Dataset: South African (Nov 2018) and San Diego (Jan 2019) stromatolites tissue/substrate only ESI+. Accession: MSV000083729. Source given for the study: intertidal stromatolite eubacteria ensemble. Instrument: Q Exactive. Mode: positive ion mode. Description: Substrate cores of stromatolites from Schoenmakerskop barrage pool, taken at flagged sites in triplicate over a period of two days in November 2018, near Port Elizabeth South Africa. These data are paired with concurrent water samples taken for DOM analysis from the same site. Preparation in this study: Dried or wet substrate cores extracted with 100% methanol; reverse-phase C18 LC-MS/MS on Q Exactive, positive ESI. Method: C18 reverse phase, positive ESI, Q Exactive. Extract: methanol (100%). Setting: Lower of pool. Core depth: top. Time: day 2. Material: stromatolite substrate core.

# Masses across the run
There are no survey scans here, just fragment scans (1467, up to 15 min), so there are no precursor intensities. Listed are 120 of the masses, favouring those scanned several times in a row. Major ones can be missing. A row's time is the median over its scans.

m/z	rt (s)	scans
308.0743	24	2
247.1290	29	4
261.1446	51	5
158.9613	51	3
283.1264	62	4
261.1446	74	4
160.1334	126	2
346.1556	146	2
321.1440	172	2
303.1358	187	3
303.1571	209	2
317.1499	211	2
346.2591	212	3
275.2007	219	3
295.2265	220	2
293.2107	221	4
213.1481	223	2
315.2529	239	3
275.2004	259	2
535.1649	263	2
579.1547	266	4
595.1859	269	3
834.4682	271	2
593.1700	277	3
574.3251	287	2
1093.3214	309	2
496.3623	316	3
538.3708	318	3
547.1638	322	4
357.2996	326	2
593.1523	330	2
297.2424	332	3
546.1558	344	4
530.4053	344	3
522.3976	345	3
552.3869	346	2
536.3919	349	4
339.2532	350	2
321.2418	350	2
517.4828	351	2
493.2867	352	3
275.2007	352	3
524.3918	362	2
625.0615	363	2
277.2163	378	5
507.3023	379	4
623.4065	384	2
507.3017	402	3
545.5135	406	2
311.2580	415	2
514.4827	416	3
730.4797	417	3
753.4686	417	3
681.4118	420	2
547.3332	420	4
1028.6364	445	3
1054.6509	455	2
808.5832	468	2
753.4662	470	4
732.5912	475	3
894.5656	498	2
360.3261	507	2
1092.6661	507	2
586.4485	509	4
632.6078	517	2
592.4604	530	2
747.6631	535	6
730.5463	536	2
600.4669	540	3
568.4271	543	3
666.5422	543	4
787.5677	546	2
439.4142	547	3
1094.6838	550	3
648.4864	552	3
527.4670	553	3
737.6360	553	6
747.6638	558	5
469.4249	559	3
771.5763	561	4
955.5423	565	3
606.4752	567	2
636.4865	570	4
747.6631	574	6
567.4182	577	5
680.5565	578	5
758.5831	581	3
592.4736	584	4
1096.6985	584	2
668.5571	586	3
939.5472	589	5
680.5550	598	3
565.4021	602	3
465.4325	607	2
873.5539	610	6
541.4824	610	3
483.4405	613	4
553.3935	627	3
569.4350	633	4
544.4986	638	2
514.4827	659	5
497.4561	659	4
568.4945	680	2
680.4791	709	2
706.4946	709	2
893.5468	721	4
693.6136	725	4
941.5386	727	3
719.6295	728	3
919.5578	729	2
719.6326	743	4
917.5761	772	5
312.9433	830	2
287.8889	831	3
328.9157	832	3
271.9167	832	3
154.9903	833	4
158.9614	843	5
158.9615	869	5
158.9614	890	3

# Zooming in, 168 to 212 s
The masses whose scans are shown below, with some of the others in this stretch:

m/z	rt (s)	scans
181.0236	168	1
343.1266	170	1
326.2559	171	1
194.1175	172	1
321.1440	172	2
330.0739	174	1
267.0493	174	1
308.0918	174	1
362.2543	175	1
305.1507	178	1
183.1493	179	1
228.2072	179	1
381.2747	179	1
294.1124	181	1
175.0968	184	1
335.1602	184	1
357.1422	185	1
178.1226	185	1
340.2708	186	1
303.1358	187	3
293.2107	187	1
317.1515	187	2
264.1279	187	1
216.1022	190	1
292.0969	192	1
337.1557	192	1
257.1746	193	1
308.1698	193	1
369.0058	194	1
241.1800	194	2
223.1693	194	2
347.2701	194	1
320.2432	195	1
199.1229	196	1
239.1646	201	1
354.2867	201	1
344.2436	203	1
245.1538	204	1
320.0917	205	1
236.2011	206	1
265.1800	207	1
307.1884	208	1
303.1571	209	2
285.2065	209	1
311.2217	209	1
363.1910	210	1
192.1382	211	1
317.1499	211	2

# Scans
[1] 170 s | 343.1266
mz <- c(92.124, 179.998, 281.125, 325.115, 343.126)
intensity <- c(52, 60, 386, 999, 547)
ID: Ion C16H20N2NaO5+, likely [M+Na]+ of C16H20N2O5; structure open. Another ion of the same compound would help confirm this.
Fragment ions: 343.126 C16H20N2NaO5+ (precursor) | 325.115 C16H18N2NaO4+ loss of H2O | 281.125 C15H18N2NaO2+ loss of CH2O3

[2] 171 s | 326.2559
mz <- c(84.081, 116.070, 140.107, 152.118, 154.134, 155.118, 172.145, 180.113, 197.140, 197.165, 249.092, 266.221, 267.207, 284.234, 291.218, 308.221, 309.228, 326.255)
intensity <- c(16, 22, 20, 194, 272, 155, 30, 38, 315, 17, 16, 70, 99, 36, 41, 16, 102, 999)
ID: Composition C16H32N5O2+; not identified further.
Fragment ions: 326.255 C16H32N5O2+ (precursor) | 309.228 C16H29N4O2+ loss of NH3 | 291.218 C16H27N4O+ loss of H2O + NH3 | 284.234 C15H30N3O2+ loss of CH2N2 | 267.207 C15H27N2O2+ loss of CH5N3 | 197.165 C11H21N2O+ | 197.140 C9H17N4O+ | 180.113 C9H14N3O+ | 172.145 C8H18N3O+ | 155.118 C8H15N2O+ | 154.134 C8H16N3+ | 152.118 C8H14N3+ | 140.107 C8H14NO+ | 116.070 C5H10NO2+ | 84.081 C5H10N+

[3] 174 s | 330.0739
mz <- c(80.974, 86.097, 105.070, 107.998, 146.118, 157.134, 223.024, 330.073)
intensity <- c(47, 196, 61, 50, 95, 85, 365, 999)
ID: Ion formula probably C18H13NNaO4+.

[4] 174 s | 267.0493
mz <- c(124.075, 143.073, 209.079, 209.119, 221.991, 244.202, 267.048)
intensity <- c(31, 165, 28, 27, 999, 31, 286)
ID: Ion C12H16BrN2+, likely [M+H]+ of C12H15BrN2; structure open.
Structure candidates for C12H15BrN2 [M+H]+, most likely first: 5-Bromo-DMT, CN(C)CCc1c[nH]c2ccc(Br)cc12 (0.25) | 2-(6-bromo-1H-indol-3-yl)-N,N-dimethylethanamine, CN(C)CCc1c[nH]c2cc(Br)ccc12 (0.07) | something else (0.68)
Fragment ions: 267.048 C12H16BrN2+ (precursor) | 221.991 C10H9BrN+ loss of C2H7N | 143.073 C10H9N+•

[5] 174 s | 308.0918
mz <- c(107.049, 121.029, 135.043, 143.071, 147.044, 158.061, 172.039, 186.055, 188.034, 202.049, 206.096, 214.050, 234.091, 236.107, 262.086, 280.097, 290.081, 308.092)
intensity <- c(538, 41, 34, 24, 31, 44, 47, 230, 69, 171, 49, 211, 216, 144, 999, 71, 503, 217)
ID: Ion C18H14NO4+, likely [M+H]+ of C18H13NO4; structure open.
Fragment ions: 308.092 C18H14NO4+ (precursor) | 290.081 C18H12NO3+ loss of H2O | 280.097 C17H14NO3+ loss of CO | 262.086 C17H12NO2+ loss of CH2O2 | 236.107 C16H14NO+ loss of C2O3 | 234.091 C16H12NO+ loss of C2H2O3 | 214.050 C12H8NO3+ loss of C6H6O | 206.096 C15H12N+ | 202.049 C11H8NO3+ | 188.034 C10H6NO3+ | 186.055 C11H8NO2+ | 172.039 C10H6NO2+ | 158.061 C10H8NO+ | 121.029 C7H5O2+ | 107.049 C7H7O+

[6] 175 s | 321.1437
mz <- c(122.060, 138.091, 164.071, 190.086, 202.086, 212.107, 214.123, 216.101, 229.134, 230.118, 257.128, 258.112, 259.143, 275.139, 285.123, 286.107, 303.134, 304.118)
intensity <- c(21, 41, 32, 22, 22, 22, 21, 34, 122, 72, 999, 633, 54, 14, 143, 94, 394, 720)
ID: Comes out with scan 1, and the two masses fit one molecule, C16H20N2O5, as [M+Na]+ there and [M+H]+ here. The ion is then C16H21N2O5+.
Fragment ions: 304.118 C16H18NO5+ loss of NH3 | 303.134 C16H19N2O4+ loss of H2O | 286.107 C16H16NO4+ loss of H2O + NH3 | 285.123 C16H17N2O3+ loss of 2 H2O | 259.143 C15H19N2O2+ loss of CH2O3 | 258.112 C15H16NO3+ loss of CH5NO2 | 257.128 C15H17N2O2+ loss of CH2O2 + H2O | 230.118 C14H16NO2+ loss of C2H5NO3 | 229.134 C14H17N2O+ loss of C2H4O4 | 138.091 C8H12NO+

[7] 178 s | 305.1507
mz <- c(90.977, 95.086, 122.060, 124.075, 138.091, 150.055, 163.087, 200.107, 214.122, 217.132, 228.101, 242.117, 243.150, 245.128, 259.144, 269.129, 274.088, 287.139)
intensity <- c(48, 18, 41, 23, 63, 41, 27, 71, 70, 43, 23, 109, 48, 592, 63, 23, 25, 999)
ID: Ion C16H21N2O4+, likely [M+H]+ of C16H20N2O4; structure open.
Structure candidates for C16H20N2O4 [M+H]+, most likely first: CCC1=C(C=C2NC(=O)C(CCC(=O)O)=C2C)NC(=O)C1C (0.15) | CCC1C(=O)NC(C=C2NC(=O)C(CCC(=O)O)=C2C)=C1C (0.14) | something else (0.71)
Fragment ions: 287.139 C16H19N2O3+ loss of H2O | 259.144 C15H19N2O2+ loss of CH2O2 | 245.128 C14H17N2O2+ loss of C2H4O2 | 243.150 C15H19N2O+ loss of CH2O3 | 242.117 C15H16NO2+ loss of CH5NO2 | 214.122 C14H16NO+ loss of C2H5NO3 | 200.107 C13H14NO+ | 150.055 C8H8NO2+ | 138.091 C8H12NO+ | 122.060 C7H8NO+

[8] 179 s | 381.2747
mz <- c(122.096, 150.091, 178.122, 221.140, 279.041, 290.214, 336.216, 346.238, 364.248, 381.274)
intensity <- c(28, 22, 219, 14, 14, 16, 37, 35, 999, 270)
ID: Composition C21H37N2O4+; not identified further.
Fragment ions: 381.274 C21H37N2O4+ (precursor) | 364.248 C21H34NO4+ loss of NH3 | 178.122 C11H16NO+

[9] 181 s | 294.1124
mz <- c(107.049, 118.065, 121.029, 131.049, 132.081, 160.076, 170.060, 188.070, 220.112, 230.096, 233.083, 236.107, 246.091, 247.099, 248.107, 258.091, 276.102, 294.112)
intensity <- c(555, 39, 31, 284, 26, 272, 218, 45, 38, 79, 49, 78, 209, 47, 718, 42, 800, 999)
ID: Ion C18H16NO3+, likely [M+H]+ of C18H15NO3; structure open.
Fragment ions: 294.112 C18H16NO3+ (precursor) | 276.102 C18H14NO2+ loss of H2O | 258.091 C18H12NO+ loss of 2 H2O | 248.107 C17H14NO+ loss of CH2O2 | 246.091 C17H12NO+ loss of CH4O2 | 236.107 C16H14NO+ loss of C2H2O2 | 230.096 C17H12N+ loss of CH2O2 + H2O | 220.112 C16H14N+ loss of C2H2O3 | 188.070 C11H10NO2+ | 170.060 C11H8NO+ | 160.076 C10H10NO+ | 131.049 C9H7O+ | 118.065 C8H8N+ | 107.049 C7H7O+

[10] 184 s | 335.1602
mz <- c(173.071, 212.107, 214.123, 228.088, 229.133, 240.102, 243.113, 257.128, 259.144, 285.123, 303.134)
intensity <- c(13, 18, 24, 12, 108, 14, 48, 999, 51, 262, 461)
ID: Ion C17H23N2O5+, likely [M+H]+ of C17H22N2O5; structure open.
Fragment ions: 303.134 C16H19N2O4+ loss of CH4O | 285.123 C16H17N2O3+ | 259.144 C15H19N2O2+ loss of C2H4O3 | 257.128 C15H17N2O2+ loss of C2H6O3 | 243.113 C14H15N2O2+ loss of C3H8O3 | 229.133 C14H17N2O+

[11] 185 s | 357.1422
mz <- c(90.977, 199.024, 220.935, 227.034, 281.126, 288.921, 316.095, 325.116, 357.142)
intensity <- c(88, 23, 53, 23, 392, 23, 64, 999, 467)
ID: Comes out with scan 10, and the two masses fit one molecule, C17H22N2O5, as [M+H]+ there and [M+Na]+ here. The ion is then C17H22N2NaO5+.
Fragment ions: 357.142 C17H22N2NaO5+ (precursor) | 325.116 C16H18N2NaO4+ loss of CH4O | 281.126 C15H18N2NaO2+ loss of C2H4O3

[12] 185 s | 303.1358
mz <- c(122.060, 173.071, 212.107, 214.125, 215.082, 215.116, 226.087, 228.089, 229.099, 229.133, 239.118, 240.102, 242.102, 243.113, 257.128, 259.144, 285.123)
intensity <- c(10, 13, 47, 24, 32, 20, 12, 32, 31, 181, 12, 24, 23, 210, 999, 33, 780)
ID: Ion formula probably C16H24KO3+. Another ion of the same compound would help confirm this.

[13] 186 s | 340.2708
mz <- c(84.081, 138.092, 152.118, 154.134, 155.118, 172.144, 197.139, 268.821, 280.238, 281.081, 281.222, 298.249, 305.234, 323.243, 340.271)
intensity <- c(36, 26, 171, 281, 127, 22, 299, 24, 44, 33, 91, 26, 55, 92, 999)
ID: Ion C17H34N5O2+, likely [M+H]+ of C17H33N5O2; structure open.
Fragment ions: 340.271 C17H34N5O2+ (precursor) | 305.234 C17H29N4O+ loss of H2O + NH3 | 298.249 C16H32N3O2+ loss of CH2N2 | 281.222 C16H29N2O2+ loss of CH5N3 | 280.238 C16H30N3O+ loss of CH4N2O | 197.139 C9H17N4O+ | 172.144 C8H18N3O+ | 155.118 C8H15N2O+ | 154.134 C8H16N3+ | 152.118 C8H14N3+ | 138.092 C8H12NO+ | 84.081 C5H10N+

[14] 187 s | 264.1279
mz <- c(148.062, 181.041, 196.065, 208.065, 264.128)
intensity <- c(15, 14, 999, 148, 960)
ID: Ion C12H18N5S+, likely [M+H]+ of C12H17N5S; structure open. Likely class: Imidazopyrimidines.
Structure candidates for C12H17N5S [M+H]+, most likely first: CSc1nc(NCC=C(C)C)c2ncn(C)c2n1 (0.50) | CSc1nc(NCC=C(C)C)c2c(ncn2C)n1 (0.09) | CSc1nc(NCC=C(C)C)c2n[nH]c(C)c2n1 (0.03) | something else (0.38)
Fragment ions: 264.128 C12H18N5S+ (precursor) | 208.065 C8H10N5S+ loss of C4H8 | 196.065 C7H10N5S+ loss of C5H8

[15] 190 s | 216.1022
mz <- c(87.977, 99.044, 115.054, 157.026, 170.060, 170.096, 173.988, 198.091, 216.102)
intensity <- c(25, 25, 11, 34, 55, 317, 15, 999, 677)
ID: Ion C13H14NO2+, likely [M+H]+ of C13H13NO2; structure open.
Fragment ions: 216.102 C13H14NO2+ (precursor) | 198.091 C13H12NO+ loss of H2O | 170.096 C12H12N+ loss of CH2O2 | 170.060 C11H8NO+ loss of C2H6O

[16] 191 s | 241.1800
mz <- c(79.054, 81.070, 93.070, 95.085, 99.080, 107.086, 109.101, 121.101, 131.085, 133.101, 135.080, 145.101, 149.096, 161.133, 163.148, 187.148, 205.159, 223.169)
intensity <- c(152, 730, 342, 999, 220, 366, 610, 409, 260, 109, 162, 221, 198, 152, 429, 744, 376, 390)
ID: Composition C14H25O3+; not identified further.
Fragment ions: 223.169 C14H23O2+ loss of H2O | 205.159 C14H21O+ loss of 2 H2O | 187.148 C14H19+ loss of 3 H2O | 163.148 C12H19+ loss of C2H6O3 | 161.133 C12H17+ | 145.101 C11H13+ | 131.085 C10H11+ | 121.101 C9H13+ | 109.101 C8H13+ | 107.086 C8H11+ | 99.080 C6H11O+ | 95.085 C7H11+ | 93.070 C7H9+ | 81.070 C6H9+ | 79.054 C6H7+

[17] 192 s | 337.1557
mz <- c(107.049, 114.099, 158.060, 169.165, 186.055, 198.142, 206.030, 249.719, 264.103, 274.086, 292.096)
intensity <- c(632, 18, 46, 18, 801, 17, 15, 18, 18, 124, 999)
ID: Candidate ion formulas, none certain: C20H21N2O3+ 0.21. By mass alone: 107.049 C7H7O+.

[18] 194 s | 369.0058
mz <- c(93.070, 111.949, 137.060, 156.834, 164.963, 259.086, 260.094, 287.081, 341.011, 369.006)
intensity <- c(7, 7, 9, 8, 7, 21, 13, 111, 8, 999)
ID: By mass alone: 137.060 C8H9O2+, 93.070 C7H9+.

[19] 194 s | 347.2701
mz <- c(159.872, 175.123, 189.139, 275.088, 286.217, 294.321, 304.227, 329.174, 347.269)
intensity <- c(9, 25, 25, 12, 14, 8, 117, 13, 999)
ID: Candidate ion formulas, none certain: C21H35N2O2+ 0.30.

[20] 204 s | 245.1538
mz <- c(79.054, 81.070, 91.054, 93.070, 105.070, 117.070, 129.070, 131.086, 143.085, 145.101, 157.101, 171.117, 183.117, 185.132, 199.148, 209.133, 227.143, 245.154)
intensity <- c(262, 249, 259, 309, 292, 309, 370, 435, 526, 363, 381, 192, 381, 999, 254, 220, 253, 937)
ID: Composition C16H21O2+; not identified further.
Fragment ions: 245.154 C16H21O2+ (precursor) | 227.143 C16H19O+ loss of H2O | 209.133 C16H17+ loss of 2 H2O | 199.148 C15H19+ loss of CH2O2 | 185.132 C14H17+ loss of C2H4O2 | 183.117 C14H15+ loss of C2H6O2 | 171.117 C13H15+ loss of C3H6O2 | 157.101 C12H13+ loss of C4H8O2 | 145.101 C11H13+ | 143.085 C11H11+ | 131.086 C10H11+ | 129.070 C10H9+ | 117.070 C9H9+ | 105.070 C8H9+ | 93.070 C7H9+ | 91.054 C7H7+ | 81.070 C6H9+ | 79.054 C6H7+

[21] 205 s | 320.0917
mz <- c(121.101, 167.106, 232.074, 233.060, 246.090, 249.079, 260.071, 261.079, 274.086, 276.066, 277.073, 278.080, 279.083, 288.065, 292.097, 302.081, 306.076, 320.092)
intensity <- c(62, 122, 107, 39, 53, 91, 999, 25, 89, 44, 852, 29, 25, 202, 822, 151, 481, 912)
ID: Composition C19H14NO4+; not identified further.
Fragment ions: 320.092 C19H14NO4+ (precursor) | 306.076 C18H12NO4+ loss of CH2 | 302.081 C19H12NO3+ loss of H2O | 292.097 C18H14NO3+ loss of CO | 288.065 C18H10NO3+ loss of CH4O | 277.073 C17H11NO3+• | 276.066 C17H10NO3+ loss of C2H4O | 274.086 C18H12NO2+ loss of CH2O2 | 260.071 C17H10NO2+ loss of C2H4O2 | 246.090 C17H12NO+ loss of C2H2O3

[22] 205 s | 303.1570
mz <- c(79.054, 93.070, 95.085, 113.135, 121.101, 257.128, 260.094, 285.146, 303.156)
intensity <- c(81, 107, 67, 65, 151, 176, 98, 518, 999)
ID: Ion formula probably C16H24NaO4+.
Fragment ions: 303.156 C16H24NaO4+ (precursor) | 285.146 C16H22NaO3+ loss of H2O | 121.101 C9H13+ | 95.085 C7H11+ | 93.070 C7H9+ | 79.054 C6H7+

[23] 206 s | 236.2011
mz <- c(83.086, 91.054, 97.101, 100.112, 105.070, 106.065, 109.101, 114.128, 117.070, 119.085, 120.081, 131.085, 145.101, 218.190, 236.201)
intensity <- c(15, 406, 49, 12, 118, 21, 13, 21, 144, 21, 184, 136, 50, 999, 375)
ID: Ion C15H26NO+, likely [M+H]+ of C15H25NO; structure open.
Structure candidates for C15H25NO [M+H]+, most likely first: 2-amino-1-phenylnonan-3-ol, CCCCCCC(O)C(N)Cc1ccccc1 (0.23) | 2-amino-7-methyl-1-phenyloctan-3-ol, CC(C)CCCC(O)C(N)Cc1ccccc1 (0.04) | something else (0.73)
Fragment ions: 236.201 C15H26NO+ (precursor) | 218.190 C15H24N+ loss of H2O | 120.081 C8H10N+ | 117.070 C9H9+ | 105.070 C8H9+ | 97.101 C7H13+ | 91.054 C7H7+

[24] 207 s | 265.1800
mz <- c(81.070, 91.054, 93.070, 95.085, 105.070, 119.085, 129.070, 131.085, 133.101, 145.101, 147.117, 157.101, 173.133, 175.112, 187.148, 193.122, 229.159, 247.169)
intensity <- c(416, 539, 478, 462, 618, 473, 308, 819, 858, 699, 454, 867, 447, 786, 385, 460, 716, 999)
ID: Composition C16H25O3+; not identified further.
Fragment ions: 247.169 C16H23O2+ loss of H2O | 229.159 C16H21O+ loss of 2 H2O | 193.122 C12H17O2+ loss of C4H8O | 187.148 C14H19+ loss of C2H6O3 | 175.112 C12H15O+ loss of C4H10O2 | 173.133 C13H17+ loss of C3H8O3 | 147.117 C11H15+ | 145.101 C11H13+ | 133.101 C10H13+ | 131.085 C10H11+ | 129.070 C10H9+ | 119.085 C9H11+ | 105.070 C8H9+ | 95.085 C7H11+ | 93.070 C7H9+ | 91.054 C7H7+ | 81.070 C6H9+

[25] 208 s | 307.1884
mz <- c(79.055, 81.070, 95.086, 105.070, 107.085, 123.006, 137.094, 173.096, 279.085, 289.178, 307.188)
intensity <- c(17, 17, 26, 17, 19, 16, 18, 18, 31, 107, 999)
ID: Composition C16H28NaO4+; not identified further. Another ion of the same compound would help confirm this.
Fragment ions: 307.188 C16H28NaO4+ (precursor) | 289.178 C16H26NaO3+ loss of H2O | 137.094 C7H14NaO+ | 107.085 C8H11+ | 105.070 C8H9+ | 95.086 C7H11+ | 81.070 C6H9+ | 79.055 C6H7+

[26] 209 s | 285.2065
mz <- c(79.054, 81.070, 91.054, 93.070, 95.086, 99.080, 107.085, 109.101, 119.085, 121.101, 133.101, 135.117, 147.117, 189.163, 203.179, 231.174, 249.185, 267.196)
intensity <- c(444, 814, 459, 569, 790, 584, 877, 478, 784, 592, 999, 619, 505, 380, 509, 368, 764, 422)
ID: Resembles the [M+H-H2O]+ spectrum of FA 18:2;O3 (m/z 311.2217); the precursor differs by -C2H2. That gives C16H29O4+. The scaffold is a hypothesis.
Fragment ions: 267.196 C16H27O3+ loss of H2O | 249.185 C16H25O2+ loss of 2 H2O | 231.174 C16H23O+ loss of 3 H2O | 203.179 C15H23+ | 147.117 C11H15+ | 135.117 C10H15+ | 133.101 C10H13+ | 121.101 C9H13+ | 119.085 C9H11+ | 109.101 C8H13+ | 107.085 C8H11+ | 99.080 C6H11O+ | 95.086 C7H11+ | 93.070 C7H9+ | 91.054 C7H7+ | 81.070 C6H9+ | 79.054 C6H7+

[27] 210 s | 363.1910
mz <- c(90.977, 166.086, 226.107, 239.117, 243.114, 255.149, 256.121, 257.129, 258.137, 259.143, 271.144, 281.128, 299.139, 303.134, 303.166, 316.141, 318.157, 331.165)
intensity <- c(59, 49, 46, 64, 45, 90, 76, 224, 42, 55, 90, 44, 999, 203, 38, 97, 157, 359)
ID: Ion formula probably C19H27N2O5+.
Fragment ions: 331.165 C18H23N2O4+ loss of CH4O | 318.157 C17H22N2O4+• | 303.134 C16H19N2O4+ loss of C3H8O | 299.139 C17H19N2O3+ | 281.128 C17H17N2O2+ | 271.144 C16H19N2O2+ loss of C3H8O3 | 259.143 C15H19N2O2+ | 257.129 C15H17N2O2+ | 255.149 C16H19N2O+ | 226.107 C11H16NO4+ | 166.086 C9H12NO2+

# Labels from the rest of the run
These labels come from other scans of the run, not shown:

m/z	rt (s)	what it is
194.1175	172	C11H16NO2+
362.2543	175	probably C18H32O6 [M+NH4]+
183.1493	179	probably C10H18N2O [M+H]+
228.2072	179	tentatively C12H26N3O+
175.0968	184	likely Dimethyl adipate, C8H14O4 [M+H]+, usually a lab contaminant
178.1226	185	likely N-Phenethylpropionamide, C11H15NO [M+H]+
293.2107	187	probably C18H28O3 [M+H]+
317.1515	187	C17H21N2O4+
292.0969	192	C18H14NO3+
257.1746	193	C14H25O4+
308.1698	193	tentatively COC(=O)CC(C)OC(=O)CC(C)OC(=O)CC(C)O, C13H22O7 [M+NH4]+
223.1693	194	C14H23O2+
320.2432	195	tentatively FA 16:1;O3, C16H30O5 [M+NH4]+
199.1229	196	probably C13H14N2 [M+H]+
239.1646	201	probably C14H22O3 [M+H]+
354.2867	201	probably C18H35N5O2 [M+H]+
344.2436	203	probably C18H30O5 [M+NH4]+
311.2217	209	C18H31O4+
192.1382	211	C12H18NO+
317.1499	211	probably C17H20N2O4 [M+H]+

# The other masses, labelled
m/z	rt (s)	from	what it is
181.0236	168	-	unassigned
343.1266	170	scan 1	probably C16H20N2O5 [M+Na]+
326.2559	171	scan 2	C16H32N5O2+
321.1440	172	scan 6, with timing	probably [M+H]+ of the molecule that gives 343.1266 (C16H20N2O5)
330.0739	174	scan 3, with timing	probably [M+Na]+ of the molecule that gives 308.0918 (C18H13NO4)
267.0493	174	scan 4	probably C12H15BrN2 [M+H]+
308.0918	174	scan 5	probably C18H13NO4 [M+H]+
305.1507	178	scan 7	probably C16H20N2O4 [M+H]+
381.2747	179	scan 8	C21H37N2O4+
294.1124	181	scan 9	probably C18H15NO3 [M+H]+
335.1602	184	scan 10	probably C17H22N2O5 [M+H]+
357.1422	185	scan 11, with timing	probably [M+Na]+ of the molecule that gives 335.1602 (C17H22N2O5)
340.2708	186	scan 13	probably C17H33N5O2 [M+H]+
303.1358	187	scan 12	tentatively C16H24KO3+
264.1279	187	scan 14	probably C12H17N5S [M+H]+
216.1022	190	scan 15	probably C13H13NO2 [M+H]+
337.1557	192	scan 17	unassigned
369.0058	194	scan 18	unassigned
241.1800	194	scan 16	C14H25O3+
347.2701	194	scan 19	unassigned
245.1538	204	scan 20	C16H21O2+
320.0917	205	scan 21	C19H14NO4+
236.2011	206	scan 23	probably C15H25NO [M+H]+
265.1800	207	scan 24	C16H25O3+
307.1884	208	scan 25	probably C16H28NaO4+
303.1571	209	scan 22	tentatively C16H24NaO4+
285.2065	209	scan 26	C16H29O4+
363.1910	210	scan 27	tentatively C19H27N2O5+

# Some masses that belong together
- At 170 s, 2 masses probably come from one molecule, C16H20N2O5: 343.1266 [M+Na]+ and 321.1440 [M+H]+.
- At 174 s, 2 masses probably come from one molecule, C18H13NO4: 308.0918 [M+H]+ and 330.0739 [M+Na]+.
- At 184 s, 2 masses probably come from one molecule, C17H22N2O5: 335.1602 [M+H]+ and 357.1422 [M+Na]+.